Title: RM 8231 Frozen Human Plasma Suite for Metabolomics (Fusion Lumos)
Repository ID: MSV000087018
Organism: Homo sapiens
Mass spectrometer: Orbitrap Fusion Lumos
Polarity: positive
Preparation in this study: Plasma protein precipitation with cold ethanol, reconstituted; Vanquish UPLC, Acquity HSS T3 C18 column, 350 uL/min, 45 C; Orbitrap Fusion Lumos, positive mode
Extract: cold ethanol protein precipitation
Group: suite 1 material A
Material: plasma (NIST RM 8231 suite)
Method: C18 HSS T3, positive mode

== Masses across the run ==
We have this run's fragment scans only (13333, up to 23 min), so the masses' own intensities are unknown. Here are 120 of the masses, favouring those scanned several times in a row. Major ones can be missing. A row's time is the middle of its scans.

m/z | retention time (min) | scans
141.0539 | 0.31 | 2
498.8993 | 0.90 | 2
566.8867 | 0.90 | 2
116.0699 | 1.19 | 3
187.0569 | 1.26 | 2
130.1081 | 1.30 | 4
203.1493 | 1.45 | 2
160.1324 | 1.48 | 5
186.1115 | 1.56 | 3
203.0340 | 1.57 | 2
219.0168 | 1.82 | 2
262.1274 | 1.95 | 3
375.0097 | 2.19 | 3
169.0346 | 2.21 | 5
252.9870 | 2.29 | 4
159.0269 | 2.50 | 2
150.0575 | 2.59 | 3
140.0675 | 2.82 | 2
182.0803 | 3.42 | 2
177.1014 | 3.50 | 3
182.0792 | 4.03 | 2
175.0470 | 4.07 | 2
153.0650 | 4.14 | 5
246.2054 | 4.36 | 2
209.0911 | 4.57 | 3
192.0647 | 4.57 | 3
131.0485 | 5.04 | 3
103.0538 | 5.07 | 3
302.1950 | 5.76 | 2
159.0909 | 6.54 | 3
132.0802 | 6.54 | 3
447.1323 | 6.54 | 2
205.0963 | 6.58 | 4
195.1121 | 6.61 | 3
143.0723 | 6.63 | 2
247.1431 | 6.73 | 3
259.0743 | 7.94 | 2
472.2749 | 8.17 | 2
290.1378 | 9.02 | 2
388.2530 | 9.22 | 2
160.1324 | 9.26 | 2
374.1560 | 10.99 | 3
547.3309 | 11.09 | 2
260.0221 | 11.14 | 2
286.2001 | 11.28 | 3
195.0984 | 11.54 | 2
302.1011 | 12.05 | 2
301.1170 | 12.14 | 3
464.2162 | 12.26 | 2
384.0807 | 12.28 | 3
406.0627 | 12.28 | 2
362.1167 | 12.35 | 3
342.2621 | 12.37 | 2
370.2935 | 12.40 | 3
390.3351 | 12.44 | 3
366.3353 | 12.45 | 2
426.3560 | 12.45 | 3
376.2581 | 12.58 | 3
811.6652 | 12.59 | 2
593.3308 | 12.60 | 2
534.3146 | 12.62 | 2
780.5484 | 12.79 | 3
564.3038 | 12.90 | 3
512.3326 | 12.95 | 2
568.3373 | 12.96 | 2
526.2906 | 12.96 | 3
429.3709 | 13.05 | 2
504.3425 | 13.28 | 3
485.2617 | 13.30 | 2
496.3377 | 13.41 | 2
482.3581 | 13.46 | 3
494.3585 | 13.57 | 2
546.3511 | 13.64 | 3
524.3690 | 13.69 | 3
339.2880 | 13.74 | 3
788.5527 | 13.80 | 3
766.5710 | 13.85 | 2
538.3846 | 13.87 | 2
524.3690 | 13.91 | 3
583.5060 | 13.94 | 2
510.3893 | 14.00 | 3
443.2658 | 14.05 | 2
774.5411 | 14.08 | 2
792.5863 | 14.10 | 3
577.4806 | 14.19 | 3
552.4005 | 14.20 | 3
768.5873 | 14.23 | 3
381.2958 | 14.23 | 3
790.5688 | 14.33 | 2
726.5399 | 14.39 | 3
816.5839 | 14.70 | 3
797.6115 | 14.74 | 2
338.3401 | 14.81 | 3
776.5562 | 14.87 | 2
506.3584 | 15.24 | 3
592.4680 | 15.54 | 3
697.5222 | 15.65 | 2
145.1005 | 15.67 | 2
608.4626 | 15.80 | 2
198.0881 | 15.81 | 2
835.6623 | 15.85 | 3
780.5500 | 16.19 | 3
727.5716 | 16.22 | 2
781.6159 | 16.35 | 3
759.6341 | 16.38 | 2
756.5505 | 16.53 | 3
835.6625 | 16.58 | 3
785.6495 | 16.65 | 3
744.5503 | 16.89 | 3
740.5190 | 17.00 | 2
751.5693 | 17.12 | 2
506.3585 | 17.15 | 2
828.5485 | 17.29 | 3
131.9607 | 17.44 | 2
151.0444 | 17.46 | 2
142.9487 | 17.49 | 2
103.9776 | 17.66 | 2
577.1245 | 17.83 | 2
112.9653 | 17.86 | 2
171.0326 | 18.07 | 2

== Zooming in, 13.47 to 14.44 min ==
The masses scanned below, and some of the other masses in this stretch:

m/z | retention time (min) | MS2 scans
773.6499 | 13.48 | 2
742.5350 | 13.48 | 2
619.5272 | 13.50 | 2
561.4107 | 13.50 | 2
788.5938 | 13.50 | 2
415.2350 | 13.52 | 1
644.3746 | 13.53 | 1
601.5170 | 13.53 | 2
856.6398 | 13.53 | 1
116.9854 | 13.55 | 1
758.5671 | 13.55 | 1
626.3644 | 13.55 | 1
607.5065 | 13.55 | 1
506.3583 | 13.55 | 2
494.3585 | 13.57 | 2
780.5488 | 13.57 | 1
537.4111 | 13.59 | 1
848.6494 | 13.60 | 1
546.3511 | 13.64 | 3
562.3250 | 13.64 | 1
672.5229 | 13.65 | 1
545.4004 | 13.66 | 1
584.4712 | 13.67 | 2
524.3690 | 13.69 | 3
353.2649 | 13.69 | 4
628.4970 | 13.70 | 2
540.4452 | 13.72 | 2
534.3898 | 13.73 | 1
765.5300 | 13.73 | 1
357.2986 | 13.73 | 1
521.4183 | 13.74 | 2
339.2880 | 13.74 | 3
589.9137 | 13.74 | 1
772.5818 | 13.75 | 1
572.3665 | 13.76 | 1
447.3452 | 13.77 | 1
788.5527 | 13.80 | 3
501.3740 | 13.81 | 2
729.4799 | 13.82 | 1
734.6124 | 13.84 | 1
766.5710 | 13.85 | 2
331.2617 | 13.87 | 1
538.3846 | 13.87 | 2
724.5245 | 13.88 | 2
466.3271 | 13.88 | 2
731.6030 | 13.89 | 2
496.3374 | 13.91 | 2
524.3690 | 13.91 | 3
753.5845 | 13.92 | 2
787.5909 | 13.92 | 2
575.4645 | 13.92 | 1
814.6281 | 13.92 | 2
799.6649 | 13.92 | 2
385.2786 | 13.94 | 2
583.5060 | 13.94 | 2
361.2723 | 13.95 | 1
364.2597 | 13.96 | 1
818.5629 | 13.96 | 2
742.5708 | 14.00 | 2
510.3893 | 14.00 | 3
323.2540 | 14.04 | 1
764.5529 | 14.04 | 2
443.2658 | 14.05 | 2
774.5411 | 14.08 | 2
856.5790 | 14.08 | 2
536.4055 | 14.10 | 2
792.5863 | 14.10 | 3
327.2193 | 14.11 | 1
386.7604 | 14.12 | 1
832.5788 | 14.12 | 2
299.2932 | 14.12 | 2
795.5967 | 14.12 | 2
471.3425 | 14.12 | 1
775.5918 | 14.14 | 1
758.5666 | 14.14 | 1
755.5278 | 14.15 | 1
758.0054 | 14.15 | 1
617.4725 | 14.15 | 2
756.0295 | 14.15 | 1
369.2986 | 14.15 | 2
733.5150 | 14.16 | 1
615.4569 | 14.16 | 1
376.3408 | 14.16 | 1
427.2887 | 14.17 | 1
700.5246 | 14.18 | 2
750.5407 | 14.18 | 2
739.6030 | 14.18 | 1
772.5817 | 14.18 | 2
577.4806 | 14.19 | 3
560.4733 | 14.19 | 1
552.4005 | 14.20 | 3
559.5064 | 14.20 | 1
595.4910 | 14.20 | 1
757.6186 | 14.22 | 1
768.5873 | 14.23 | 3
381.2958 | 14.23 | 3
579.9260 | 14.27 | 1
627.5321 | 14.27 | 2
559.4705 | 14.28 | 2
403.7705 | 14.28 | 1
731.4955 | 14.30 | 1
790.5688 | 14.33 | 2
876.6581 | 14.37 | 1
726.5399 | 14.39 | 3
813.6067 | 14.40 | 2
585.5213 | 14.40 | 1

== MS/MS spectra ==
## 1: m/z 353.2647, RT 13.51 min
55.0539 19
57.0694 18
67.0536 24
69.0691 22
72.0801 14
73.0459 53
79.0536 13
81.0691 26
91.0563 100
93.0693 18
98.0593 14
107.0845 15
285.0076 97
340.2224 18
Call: Likely siloxane background ion. A better scan would help confirm this. Estimated probability 0.93.

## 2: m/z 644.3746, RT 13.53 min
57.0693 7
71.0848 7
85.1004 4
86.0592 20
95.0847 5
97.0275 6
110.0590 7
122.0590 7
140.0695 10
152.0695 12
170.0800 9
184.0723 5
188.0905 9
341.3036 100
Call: The ion is C29H59NO12P+. Estimated probability 0.99. Class: Glycerophospholipids.
Fragment ions:
341.3036 = C21H41O3+
188.0905 = C8H14NO4+
184.0723 = C5H15NO4P+
170.0800 = C8H12NO3+
152.0695 = C8H10NO2+
140.0695 = C7H10NO2+
122.0590 = C7H8NO+
110.0590 = C6H8NO+
97.0275 = C5H5O2+
95.0847 = C7H11+
86.0592 = C4H8NO+
85.1004 = C6H13+
71.0848 = C5H11+
57.0693 = C4H9+

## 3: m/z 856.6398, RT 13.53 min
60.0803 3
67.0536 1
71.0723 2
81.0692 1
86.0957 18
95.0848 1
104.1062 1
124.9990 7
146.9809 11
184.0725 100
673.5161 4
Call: Tentatively the lipid PC 40:3;O (C48H90NO9P, [M+H]+). Estimated probability 0.63.
Fragment ions:
184.0725 = C5H15NO4P+
124.9990 = C2H6O4P+
86.0957 = C5H12N+

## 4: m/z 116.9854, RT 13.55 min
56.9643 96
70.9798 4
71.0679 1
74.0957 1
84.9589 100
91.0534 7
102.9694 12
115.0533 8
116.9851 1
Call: Likely inorganic or metal-containing ion. Estimated probability 0.80.

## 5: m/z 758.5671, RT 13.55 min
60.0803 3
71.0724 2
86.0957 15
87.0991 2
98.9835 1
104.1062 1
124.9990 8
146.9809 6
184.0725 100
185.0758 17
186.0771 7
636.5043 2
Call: Tentatively the lipid PC 34:2 (C42H80NO8P, [M+H]+). Estimated probability 0.52.
Fragment ions:
184.0725 = C5H15NO4P+
124.9990 = C2H6O4P+
86.0957 = C5H12N+

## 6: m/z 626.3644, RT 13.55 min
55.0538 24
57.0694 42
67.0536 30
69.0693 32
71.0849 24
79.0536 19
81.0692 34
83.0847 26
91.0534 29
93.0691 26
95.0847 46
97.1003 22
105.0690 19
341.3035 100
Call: The ion is C29H57NO11P+. This ion alone may not settle the call. Estimated probability 0.94.
Fragment ions:
341.3035 = C21H41O3+
105.0690 = C8H9+
97.1003 = C7H13+
95.0847 = C7H11+
93.0691 = C7H9+
91.0534 = C7H7+
83.0847 = C6H11+
81.0692 = C6H9+
79.0536 = C6H7+
71.0849 = C5H11+
69.0693 = C5H9+
67.0536 = C5H7+
57.0694 = C4H9+
55.0538 = C4H7+

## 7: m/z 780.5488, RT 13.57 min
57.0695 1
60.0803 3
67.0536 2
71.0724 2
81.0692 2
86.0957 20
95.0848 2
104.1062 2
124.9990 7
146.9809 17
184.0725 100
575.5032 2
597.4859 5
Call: Comes out with scan 5, and together they fit one molecule, C42H80NO8P, as [M+H]+ there and [M+Na]+ here. The ion is then C42H80NNaO8P+.
Fragment ions:
146.9809 = C2H5NaO4P+
86.0957 = C5H12N+

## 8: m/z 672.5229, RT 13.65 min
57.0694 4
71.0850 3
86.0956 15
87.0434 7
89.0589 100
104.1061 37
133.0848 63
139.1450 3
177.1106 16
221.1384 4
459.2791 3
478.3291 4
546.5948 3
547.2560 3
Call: The ion is C34H74NO11+. Estimated probability 0.98.
Fragment ions:
177.1106 = C8H17O4+
133.0848 = C6H13O3+
89.0589 = C4H9O2+
87.0434 = C4H7O2+

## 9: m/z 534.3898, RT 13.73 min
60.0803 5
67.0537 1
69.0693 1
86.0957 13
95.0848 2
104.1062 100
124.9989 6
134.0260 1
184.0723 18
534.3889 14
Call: The ion is C28H57NO6P+. Estimated probability 0.99.
Fragment ions:
534.3889 = precursor
184.0723 = C5H15NO4P+
124.9989 = C2H6O4P+
104.1062 = C5H14NO+
86.0957 = C5H12N+
60.0803 = C3H10N+

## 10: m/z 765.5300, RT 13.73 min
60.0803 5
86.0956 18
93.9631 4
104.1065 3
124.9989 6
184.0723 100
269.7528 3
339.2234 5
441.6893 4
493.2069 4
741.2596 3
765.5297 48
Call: Low-mass fragments fit 86.0956 C5H12N+, 60.0803 C3H10N+. Formula: undetermined. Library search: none.

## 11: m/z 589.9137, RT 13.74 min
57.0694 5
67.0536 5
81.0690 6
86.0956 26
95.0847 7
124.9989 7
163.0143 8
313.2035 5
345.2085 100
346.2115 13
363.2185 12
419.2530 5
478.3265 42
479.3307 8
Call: Low-mass fragments fit 95.0847 C7H11+, 86.0956 C5H12N+, 81.0690 C6H9+, 67.0536 C5H7+, 57.0694 C4H9+. Formula: undetermined. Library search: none.

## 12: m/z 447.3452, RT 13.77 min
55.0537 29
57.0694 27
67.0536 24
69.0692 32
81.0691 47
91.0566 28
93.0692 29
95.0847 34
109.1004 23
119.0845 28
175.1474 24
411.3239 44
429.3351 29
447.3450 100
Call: The ion is C28H47O4+. Estimated probability 0.97.
Fragment ions:
447.3450 = precursor
411.3239 = C28H43O2+
175.1474 = C13H19+
119.0845 = C9H11+
109.1004 = C8H13+
95.0847 = C7H11+
93.0692 = C7H9+
81.0691 = C6H9+
69.0692 = C5H9+
67.0536 = C5H7+
57.0694 = C4H9+
55.0537 = C4H7+

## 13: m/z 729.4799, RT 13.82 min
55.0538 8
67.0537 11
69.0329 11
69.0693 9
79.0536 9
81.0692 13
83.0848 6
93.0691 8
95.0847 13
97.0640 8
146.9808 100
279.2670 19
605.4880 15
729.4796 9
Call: The ion is C41H71NaO7P+. This ion alone may not settle the call. Estimated probability 0.96.
Fragment ions:
729.4796 = precursor
279.2670 = C19H35O+
146.9808 = C2H5NaO4P+
97.0640 = C6H9O+
95.0847 = C7H11+
93.0691 = C7H9+
83.0848 = C6H11+
81.0692 = C6H9+
79.0536 = C6H7+
69.0693 = C5H9+
69.0329 = C4H5O+
67.0537 = C5H7+
55.0538 = C4H7+

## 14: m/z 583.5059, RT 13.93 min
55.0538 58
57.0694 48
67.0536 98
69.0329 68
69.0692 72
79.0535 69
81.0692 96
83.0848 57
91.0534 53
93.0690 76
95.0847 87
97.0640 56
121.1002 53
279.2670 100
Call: Best ion formula, uncertain: C39H67O3+. This ion alone may not settle the call. Estimated probability 0.83.
Fragment ions:
279.2670 = C19H35O+
121.1002 = C9H13+
97.0640 = C6H9O+
95.0847 = C7H11+
93.0690 = C7H9+
91.0534 = C7H7+
83.0848 = C6H11+
81.0692 = C6H9+
79.0535 = C6H7+
69.0692 = C5H9+
69.0329 = C4H5O+
67.0536 = C5H7+
57.0694 = C4H9+
55.0538 = C4H7+

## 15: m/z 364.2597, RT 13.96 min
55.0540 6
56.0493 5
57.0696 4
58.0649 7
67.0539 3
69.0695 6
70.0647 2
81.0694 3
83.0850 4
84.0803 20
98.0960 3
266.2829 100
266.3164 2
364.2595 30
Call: The ion is C18H39NO4P+. Estimated probability 0.94. Class: Organic phosphoric acids and derivatives. May be an in-source fragment.
Fragment ions:
364.2595 = precursor
266.2829 = C18H36N+
84.0803 = C5H10N+
83.0850 = C6H11+
69.0695 = C5H9+
58.0649 = C3H8N+
56.0493 = C3H6N+
55.0540 = C4H7+

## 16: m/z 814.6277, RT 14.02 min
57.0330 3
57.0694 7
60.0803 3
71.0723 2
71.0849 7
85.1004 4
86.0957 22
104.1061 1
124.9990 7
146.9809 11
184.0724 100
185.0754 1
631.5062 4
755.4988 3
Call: Likely formula C46H88NO8P ([M+H]+, ion C46H89NO8P+). Estimated probability 0.96. Class: Glycerophospholipids.
Fragment ions:
184.0724 = C5H15NO4P+
124.9990 = C2H6O4P+
86.0957 = C5H12N+
85.1004 = C6H13+
71.0849 = C5H11+
57.0694 = C4H9+

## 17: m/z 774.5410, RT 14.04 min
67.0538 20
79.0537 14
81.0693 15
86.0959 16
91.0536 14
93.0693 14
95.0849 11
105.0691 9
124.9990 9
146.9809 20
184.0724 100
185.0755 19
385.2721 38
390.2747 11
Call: The ion is C45H77NO7P+. Estimated probability 0.99.
Fragment ions:
390.2747 = C20H41NO4P+
385.2721 = C25H37O3+
184.0724 = C5H15NO4P+
124.9990 = C2H6O4P+
105.0691 = C8H9+
95.0849 = C7H11+
93.0693 = C7H9+
91.0536 = C7H7+
86.0959 = C5H12N+
81.0693 = C6H9+
79.0537 = C6H7+
67.0538 = C5H7+

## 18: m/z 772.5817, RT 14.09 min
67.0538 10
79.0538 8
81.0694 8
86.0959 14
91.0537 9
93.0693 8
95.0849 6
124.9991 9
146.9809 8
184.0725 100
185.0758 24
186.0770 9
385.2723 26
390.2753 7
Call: Best ion formula, uncertain: C43H83NO8P+.
Fragment ions:
390.2753 = C27H36NO+
184.0725 = C5H15NO4P+
124.9991 = C2H6O4P+
95.0849 = C7H11+
93.0693 = C7H9+
91.0537 = C7H7+
86.0959 = C5H12N+
81.0694 = C6H9+
79.0538 = C6H7+
67.0538 = C5H7+

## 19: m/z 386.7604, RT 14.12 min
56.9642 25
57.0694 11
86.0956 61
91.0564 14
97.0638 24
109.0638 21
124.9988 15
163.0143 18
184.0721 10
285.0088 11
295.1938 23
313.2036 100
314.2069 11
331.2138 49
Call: Low-mass fragments fit 109.0638 C7H9O+, 97.0638 C6H9O+, 86.0956 C5H12N+, 57.0694 C4H9+. Formula: undetermined. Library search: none.

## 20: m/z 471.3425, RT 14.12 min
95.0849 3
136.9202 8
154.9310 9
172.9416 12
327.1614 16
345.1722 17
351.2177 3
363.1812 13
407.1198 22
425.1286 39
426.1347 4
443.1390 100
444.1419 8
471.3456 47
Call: The ion is C28H48NaO4+. This ion alone may not settle the call. Some main peaks are unassigned, so the spectrum may be mixed.

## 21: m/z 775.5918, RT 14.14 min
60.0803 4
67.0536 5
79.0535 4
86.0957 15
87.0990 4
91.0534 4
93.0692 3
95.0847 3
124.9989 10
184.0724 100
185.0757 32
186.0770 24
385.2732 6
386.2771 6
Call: Best ion formula, uncertain: C42H84N2O8P+. This ion alone may not settle the call. Estimated probability 0.83.
Fragment ions:
184.0724 = C5H15NO4P+
124.9989 = C2H6O4P+
91.0534 = C7H7+
86.0957 = C5H12N+
67.0536 = C5H7+

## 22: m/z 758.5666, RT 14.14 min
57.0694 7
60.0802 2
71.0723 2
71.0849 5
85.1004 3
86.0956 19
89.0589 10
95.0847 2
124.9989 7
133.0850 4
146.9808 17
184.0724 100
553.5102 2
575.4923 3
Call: Lipid PC 34:2 (C42H80NO8P, [M+H]+); chains and positions are not fixed. Estimated probability 0.93.
Fragment ions:
184.0724 = C5H15NO4P+
124.9989 = C2H6O4P+
86.0956 = C5H12N+
71.0849 = C5H11+
57.0694 = C4H9+

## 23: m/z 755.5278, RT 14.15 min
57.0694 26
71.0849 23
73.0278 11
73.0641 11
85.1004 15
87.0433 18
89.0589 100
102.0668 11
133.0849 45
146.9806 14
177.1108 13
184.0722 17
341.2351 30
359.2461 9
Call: Low-mass fragments fit 133.0849 C6H13O3+, 89.0589 C4H9O2+, 87.0433 C4H7O2+, 85.1004 C6H13+, 73.0641 C4H9O+, 73.0278 C3H5O2+, 71.0849 C5H11+, 57.0694 C4H9+. Formula: undetermined. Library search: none.

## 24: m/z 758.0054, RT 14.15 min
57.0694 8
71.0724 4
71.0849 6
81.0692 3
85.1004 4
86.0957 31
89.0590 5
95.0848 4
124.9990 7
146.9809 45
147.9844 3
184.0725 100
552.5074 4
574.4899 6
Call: Low-mass fragments fit 86.0957 C5H12N+, 71.0849 C5H11+, 57.0694 C4H9+. Formula: undetermined. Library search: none.

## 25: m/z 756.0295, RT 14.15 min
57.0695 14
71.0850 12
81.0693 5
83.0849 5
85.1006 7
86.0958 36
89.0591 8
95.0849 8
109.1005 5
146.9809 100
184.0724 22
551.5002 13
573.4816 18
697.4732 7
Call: Low-mass fragments fit 95.0849 C7H11+, 89.0591 C4H9O2+, 86.0958 C5H12N+, 85.1006 C6H13+, 83.0849 C6H11+, 81.0693 C6H9+, 71.0850 C5H11+, 57.0695 C4H9+. Formula: undetermined. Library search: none.

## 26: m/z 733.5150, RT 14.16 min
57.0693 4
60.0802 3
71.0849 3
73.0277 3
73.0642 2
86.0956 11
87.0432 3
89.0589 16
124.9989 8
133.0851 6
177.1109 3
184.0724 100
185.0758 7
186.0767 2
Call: Low-mass fragments fit 133.0851 C6H13O3+, 89.0589 C4H9O2+, 86.0956 C5H12N+. Formula: undetermined. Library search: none.

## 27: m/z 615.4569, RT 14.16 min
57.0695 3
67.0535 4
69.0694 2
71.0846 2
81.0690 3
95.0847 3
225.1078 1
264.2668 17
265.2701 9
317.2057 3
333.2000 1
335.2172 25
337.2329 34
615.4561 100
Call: Best ion formula, uncertain: C36H64NaO6+. A better scan would help confirm this. Estimated probability 0.90.
Fragment ions:
615.4561 = precursor
337.2329 = C18H34NaO4+
335.2172 = C18H32NaO4+
333.2000 = C18H30NaO4+
317.2057 = C18H30NaO3+
225.1078 = C10H18NaO4+
95.0847 = C7H11+
81.0690 = C6H9+
71.0846 = C5H11+
69.0694 = C5H9+
67.0535 = C5H7+
57.0695 = C4H9+

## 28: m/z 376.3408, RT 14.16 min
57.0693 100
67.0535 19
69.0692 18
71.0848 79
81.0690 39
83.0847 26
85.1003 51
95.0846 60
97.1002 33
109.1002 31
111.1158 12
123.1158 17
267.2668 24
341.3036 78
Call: Tentatively the lipid MG 18:0 (C21H42O4, [M+NH4]+). Estimated probability 0.52.
Fragment ions:
267.2668 = C18H35O+
123.1158 = C9H15+
111.1158 = C8H15+
109.1002 = C8H13+
97.1002 = C7H13+
95.0846 = C7H11+
85.1003 = C6H13+
83.0847 = C6H11+
81.0690 = C6H9+
71.0848 = C5H11+
69.0692 = C5H9+
67.0535 = C5H7+
57.0693 = C4H9+

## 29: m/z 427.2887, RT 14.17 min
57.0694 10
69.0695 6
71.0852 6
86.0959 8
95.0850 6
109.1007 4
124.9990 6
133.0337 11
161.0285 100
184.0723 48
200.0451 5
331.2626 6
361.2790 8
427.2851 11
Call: Low-mass fragments fit 95.0850 C7H11+, 86.0959 C5H12N+, 71.0852 C5H11+, 69.0695 C5H9+, 57.0694 C4H9+. Formula: undetermined. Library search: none.

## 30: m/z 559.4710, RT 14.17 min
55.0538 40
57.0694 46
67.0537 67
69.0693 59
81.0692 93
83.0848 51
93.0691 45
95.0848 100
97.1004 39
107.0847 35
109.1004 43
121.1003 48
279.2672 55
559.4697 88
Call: Best ion formula, uncertain: C36H63O4+. This ion alone may not settle the call. Estimated probability 0.75.
Fragment ions:
559.4697 = precursor
121.1003 = C9H13+
109.1004 = C8H13+
107.0847 = C8H11+
97.1004 = C7H13+
95.0848 = C7H11+
93.0691 = C7H9+
83.0848 = C6H11+
81.0692 = C6H9+
69.0693 = C5H9+
67.0537 = C5H7+
57.0694 = C4H9+
55.0538 = C4H7+

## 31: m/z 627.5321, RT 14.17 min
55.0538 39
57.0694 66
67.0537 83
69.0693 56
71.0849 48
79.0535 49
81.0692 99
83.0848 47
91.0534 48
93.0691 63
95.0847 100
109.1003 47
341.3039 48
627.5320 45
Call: Likely formula C41H72O5 ([M+H-H2O]+, ion C41H71O4+). Estimated probability 0.86. Class: Glycerolipids.
Fragment ions:
627.5320 = precursor
109.1003 = C8H13+
95.0847 = C7H11+
93.0691 = C7H9+
91.0534 = C7H7+
83.0848 = C6H11+
81.0692 = C6H9+
79.0535 = C6H7+
71.0849 = C5H11+
69.0693 = C5H9+
67.0537 = C5H7+
57.0694 = C4H9+
55.0538 = C4H7+

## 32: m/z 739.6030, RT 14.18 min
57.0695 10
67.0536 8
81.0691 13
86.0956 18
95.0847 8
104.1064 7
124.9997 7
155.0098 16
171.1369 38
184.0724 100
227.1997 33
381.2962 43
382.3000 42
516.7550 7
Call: Comes out with scan 28, and the two masses fit one molecule, C21H42O4, as [M+NH4]+ there and [2M+Na]+ here. From this scan alone: Low-mass fragments fit 171.1369 C10H19O2+, 104.1064 C5H14NO+, 95.0847 C7H11+, 86.0956 C5H12N+, 81.0691 C6H9+, 67.0536 C5H7+, 57.0695 C4H9+. Formula: undetermined. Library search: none.

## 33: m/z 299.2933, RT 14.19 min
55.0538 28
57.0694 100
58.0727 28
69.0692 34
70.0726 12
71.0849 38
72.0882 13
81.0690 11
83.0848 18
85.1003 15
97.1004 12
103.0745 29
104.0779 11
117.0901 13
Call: Likely formula C19H38O2 ([M+H]+, ion C19H39O2+). Estimated probability 0.93.
Fragment ions:
117.0901 = C6H13O2+
103.0745 = C5H11O2+
97.1004 = C7H13+
85.1003 = C6H13+
83.0848 = C6H11+
81.0690 = C6H9+
71.0849 = C5H11+
69.0692 = C5H9+
57.0694 = C4H9+
55.0538 = C4H7+

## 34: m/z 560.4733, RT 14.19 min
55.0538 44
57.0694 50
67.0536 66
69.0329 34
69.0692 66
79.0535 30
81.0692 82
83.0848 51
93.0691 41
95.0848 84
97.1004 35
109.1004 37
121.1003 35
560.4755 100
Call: Low-mass fragments fit 121.1003 C9H13+, 109.1004 C8H13+, 97.1004 C7H13+, 95.0848 C7H11+, 93.0691 C7H9+, 83.0848 C6H11+, 81.0692 C6H9+, 79.0535 C6H7+, 69.0692 C5H9+, 69.0329 C4H5O+, 67.0536 C5H7+, 57.0694 C4H9+, 55.0538 C4H7+. Formula: undetermined. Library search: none.

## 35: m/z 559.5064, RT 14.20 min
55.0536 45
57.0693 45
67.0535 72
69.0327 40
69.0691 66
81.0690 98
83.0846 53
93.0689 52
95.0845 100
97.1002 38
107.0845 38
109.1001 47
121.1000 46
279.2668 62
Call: Best ion formula, uncertain: C37H67O3+. Estimated probability 0.54.
Fragment ions:
279.2668 = C19H35O+
121.1000 = C9H13+
109.1001 = C8H13+
107.0845 = C8H11+
97.1002 = C7H13+
95.0845 = C7H11+
93.0689 = C7H9+
83.0846 = C6H11+
81.0690 = C6H9+
69.0691 = C5H9+
69.0327 = C4H5O+
67.0535 = C5H7+
57.0693 = C4H9+
55.0536 = C4H7+

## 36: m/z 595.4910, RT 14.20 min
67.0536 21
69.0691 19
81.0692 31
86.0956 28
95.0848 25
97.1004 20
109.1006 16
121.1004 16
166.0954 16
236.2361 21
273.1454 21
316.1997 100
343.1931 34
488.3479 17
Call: Low-mass fragments fit 121.1004 C9H13+, 109.1006 C8H13+, 97.1004 C7H13+, 95.0848 C7H11+, 86.0956 C5H12N+, 81.0692 C6H9+, 69.0691 C5H9+, 67.0536 C5H7+. Formula: undetermined. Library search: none.

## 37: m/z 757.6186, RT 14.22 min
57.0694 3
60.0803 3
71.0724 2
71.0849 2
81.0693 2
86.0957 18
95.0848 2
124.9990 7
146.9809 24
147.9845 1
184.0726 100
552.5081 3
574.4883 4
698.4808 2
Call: Lipid SM 38:2;O2 (C43H85N2O6P, [M+H]+); chains and positions are not fixed. Estimated probability 0.96.
Fragment ions:
184.0726 = C5H15NO4P+
124.9990 = C2H6O4P+
86.0957 = C5H12N+

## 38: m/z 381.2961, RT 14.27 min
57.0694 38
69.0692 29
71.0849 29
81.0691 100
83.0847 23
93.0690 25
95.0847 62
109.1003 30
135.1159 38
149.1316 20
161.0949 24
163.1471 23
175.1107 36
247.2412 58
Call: Comes out with scan 28, and together they fit one molecule, C21H42O4, as [M+NH4]+ there and [M+Na]+ here. Likely the lipid MG 18:0 (C21H42O4, [M+Na]+). This ion alone may not settle the call. Estimated probability 0.77.
Fragment ions:
163.1471 = C12H19+
149.1316 = C11H17+
135.1159 = C10H15+
109.1003 = C8H13+
95.0847 = C7H11+
93.0690 = C7H9+
83.0847 = C6H11+
81.0691 = C6H9+
71.0849 = C5H11+
69.0692 = C5H9+
57.0694 = C4H9+

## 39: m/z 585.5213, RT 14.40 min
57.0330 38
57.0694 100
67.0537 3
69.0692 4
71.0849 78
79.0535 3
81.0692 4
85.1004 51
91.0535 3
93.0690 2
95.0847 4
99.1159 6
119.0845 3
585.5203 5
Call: Best ion formula, uncertain: C39H69O3+. This ion alone may not settle the call. Estimated probability 0.56.
Fragment ions:
585.5203 = precursor
99.1159 = C7H15+
95.0847 = C7H11+
85.1004 = C6H13+
81.0692 = C6H9+
71.0849 = C5H11+
57.0694 = C4H9+
57.0330 = C3H5O+

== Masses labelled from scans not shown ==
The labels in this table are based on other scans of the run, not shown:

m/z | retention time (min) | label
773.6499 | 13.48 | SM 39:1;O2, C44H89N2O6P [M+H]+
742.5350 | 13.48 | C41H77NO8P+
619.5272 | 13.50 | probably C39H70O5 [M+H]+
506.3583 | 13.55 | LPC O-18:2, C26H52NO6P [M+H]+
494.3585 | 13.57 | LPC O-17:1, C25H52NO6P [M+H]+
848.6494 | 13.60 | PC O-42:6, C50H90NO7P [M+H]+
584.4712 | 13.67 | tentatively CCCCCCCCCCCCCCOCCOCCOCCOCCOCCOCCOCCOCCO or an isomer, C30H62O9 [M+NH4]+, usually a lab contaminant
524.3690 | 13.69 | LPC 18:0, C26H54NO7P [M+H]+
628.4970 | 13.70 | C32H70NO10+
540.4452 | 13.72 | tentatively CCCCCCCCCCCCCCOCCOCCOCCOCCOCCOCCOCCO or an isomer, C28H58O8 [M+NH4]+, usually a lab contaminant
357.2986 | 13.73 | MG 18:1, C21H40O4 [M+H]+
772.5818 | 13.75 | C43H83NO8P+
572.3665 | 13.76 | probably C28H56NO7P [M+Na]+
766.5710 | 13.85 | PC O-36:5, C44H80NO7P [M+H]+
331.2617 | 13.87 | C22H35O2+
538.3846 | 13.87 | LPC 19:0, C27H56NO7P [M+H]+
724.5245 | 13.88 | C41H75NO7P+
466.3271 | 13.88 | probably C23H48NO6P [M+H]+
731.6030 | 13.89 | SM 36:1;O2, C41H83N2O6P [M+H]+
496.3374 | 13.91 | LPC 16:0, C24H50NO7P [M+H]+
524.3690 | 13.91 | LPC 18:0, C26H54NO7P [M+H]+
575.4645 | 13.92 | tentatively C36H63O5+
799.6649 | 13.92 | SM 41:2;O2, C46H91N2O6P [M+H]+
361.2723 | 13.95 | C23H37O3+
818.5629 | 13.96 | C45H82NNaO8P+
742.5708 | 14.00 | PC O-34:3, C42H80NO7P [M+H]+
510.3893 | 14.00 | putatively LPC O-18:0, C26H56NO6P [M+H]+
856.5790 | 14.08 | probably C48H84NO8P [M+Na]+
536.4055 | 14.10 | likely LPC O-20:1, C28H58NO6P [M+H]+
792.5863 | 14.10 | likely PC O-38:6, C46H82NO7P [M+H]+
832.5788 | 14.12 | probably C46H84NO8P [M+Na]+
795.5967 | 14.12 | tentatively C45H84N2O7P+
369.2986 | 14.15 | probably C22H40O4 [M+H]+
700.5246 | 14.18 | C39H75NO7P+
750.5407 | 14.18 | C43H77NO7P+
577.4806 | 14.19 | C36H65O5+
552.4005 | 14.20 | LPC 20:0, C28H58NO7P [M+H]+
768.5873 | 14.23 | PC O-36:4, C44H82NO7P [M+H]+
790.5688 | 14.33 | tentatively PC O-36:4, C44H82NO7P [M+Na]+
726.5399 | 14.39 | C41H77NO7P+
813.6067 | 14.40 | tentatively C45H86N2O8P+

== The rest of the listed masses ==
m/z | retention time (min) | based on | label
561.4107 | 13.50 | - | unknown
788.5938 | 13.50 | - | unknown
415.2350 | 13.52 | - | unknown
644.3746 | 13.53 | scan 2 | C29H59NO12P+
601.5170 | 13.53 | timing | probably [M+H-H2O]+ of the molecule that gives 619.5272 (C39H70O5)
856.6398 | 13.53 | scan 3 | tentatively PC 40:3;O, C48H90NO9P [M+H]+
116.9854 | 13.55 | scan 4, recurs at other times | probably an inorganic or metal-containing ion (perhaps background, or a peak's tail)
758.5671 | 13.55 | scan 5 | tentatively PC 34:2, C42H80NO8P [M+H]+
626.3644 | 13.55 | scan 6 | probably C29H57NO11P+
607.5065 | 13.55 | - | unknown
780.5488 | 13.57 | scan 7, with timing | probably [M+Na]+ of the molecule that gives 758.5671 (tentatively PC 34:2)
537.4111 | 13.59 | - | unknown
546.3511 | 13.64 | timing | probably [M+Na]+ of the molecule that gives 524.3690 (LPC 18:0)
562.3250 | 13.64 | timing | probably [M+K]+ of the molecule that gives 524.3690 (LPC 18:0)
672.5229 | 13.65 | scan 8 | C34H74NO11+
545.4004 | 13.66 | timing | probably [M+Na]+ of the molecule that gives 540.4452 (tentatively CCCCCCCCCCCCCCOCCOCCOCCOCCOCCOCCOCCO or an isomer), usually a lab contaminant
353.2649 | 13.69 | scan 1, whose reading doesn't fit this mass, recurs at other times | unknown (perhaps background, or a peak's tail)
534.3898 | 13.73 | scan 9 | C28H57NO6P+
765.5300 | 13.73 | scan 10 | unknown
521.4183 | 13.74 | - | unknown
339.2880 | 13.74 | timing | probably [M+H-H2O]+ of the molecule that gives 357.2986 (MG 18:1)
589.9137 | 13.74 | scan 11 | unknown
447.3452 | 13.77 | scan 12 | C28H47O4+
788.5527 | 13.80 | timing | probably [M+Na]+ of the molecule that gives 766.5710 (PC O-36:5)
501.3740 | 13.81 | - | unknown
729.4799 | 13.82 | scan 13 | probably C41H71NaO7P+
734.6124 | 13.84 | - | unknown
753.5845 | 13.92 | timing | probably [M+Na]+ of the molecule that gives 731.6030 (SM 36:1;O2)
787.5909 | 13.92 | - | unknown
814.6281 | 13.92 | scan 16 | probably C46H88NO8P [M+H]+
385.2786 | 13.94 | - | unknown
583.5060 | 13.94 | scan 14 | tentatively C39H67O3+
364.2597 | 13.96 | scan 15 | C18H39NO4P+
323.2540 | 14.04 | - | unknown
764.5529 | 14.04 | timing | probably [M+Na]+ of the molecule that gives 742.5708 (PC O-34:3)
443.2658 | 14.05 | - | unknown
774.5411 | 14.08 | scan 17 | C45H77NO7P+
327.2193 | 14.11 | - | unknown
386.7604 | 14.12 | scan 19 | unknown
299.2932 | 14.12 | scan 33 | probably C19H38O2 [M+H]+
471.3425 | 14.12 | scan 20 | probably C28H48NaO4+ (the spectrum may be mixed)
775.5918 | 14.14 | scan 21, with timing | probably [M+NH4]+ of the molecule that gives 758.5666 (PC 34:2)
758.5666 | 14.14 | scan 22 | PC 34:2, C42H80NO8P [M+H]+
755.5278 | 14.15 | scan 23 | unknown
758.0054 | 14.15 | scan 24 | unknown
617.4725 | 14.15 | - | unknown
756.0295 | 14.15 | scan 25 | unknown
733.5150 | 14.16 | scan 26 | unknown
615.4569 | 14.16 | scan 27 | tentatively C36H64NaO6+
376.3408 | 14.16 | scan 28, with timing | probably [M+NH4]+ of the molecule that gives 381.2958 (likely MG 18:0)
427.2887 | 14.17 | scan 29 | unknown
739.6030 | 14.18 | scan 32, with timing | probably [2M+Na]+ of the molecule that gives 381.2958 (likely MG 18:0)
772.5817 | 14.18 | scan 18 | tentatively C43H83NO8P+
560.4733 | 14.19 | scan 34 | unknown
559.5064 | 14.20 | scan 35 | tentatively C37H67O3+
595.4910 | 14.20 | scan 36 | unknown
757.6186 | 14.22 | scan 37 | SM 38:2;O2, C43H85N2O6P [M+H]+
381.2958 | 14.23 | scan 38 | likely MG 18:0, C21H42O4 [M+Na]+
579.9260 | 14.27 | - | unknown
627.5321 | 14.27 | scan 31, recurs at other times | probably C41H72O5 [M+H-H2O]+ (perhaps background, or a peak's tail)
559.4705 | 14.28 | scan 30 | tentatively C36H63O4+
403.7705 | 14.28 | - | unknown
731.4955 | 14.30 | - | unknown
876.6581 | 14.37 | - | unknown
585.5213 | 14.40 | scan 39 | tentatively C39H69O3+

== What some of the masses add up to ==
- At 13.50 min, 2 masses probably come from one molecule, C39H70O5: 619.5272 [M+H]+ and 601.5170 [M+H-H2O]+.
- At 13.55 min, 2 masses probably come from one molecule, tentatively PC 34:2 (C42H80NO8P): 758.5671 [M+H]+ and 780.5488 [M+Na]+.
- At 13.69 min, 3 masses probably come from one molecule, LPC 18:0 (C26H54NO7P): 524.3690 [M+H]+, 546.3511 [M+Na]+ and 562.3250 [M+K]+.
- At 13.72 min, 2 masses probably come from one molecule, tentatively CCCCCCCCCCCCCCOCCOCCOCCOCCOCCOCCOCCO or an isomer (C28H58O8), usually a lab contaminant: 540.4452 [M+NH4]+ and 545.4004 [M+Na]+.
- At 13.73 min, 2 masses probably come from one molecule, MG 18:1 (C21H40O4): 357.2986 [M+H]+ and 339.2880 [M+H-H2O]+.
- At 13.85 min, 2 masses probably come from one molecule, PC O-36:5 (C44H80NO7P): 766.5710 [M+H]+ and 788.5527 [M+Na]+.
- At 13.89 min, 2 masses probably come from one molecule, SM 36:1;O2 (C41H83N2O6P): 731.6030 [M+H]+ and 753.5845 [M+Na]+.
- At 14.00 min, 2 masses probably come from one molecule, PC O-34:3 (C42H80NO7P): 742.5708 [M+H]+ and 764.5529 [M+Na]+.
- At 14.14 min, 2 masses probably come from one molecule, PC 34:2 (C42H80NO8P): 758.5666 [M+H]+ and 775.5918 [M+NH4]+.
- At 14.23 min, 3 masses probably come from one molecule, likely MG 18:0 (C21H42O4): 381.2958 [M+Na]+, 376.3408 [M+NH4]+ and 739.6030 [2M+Na]+.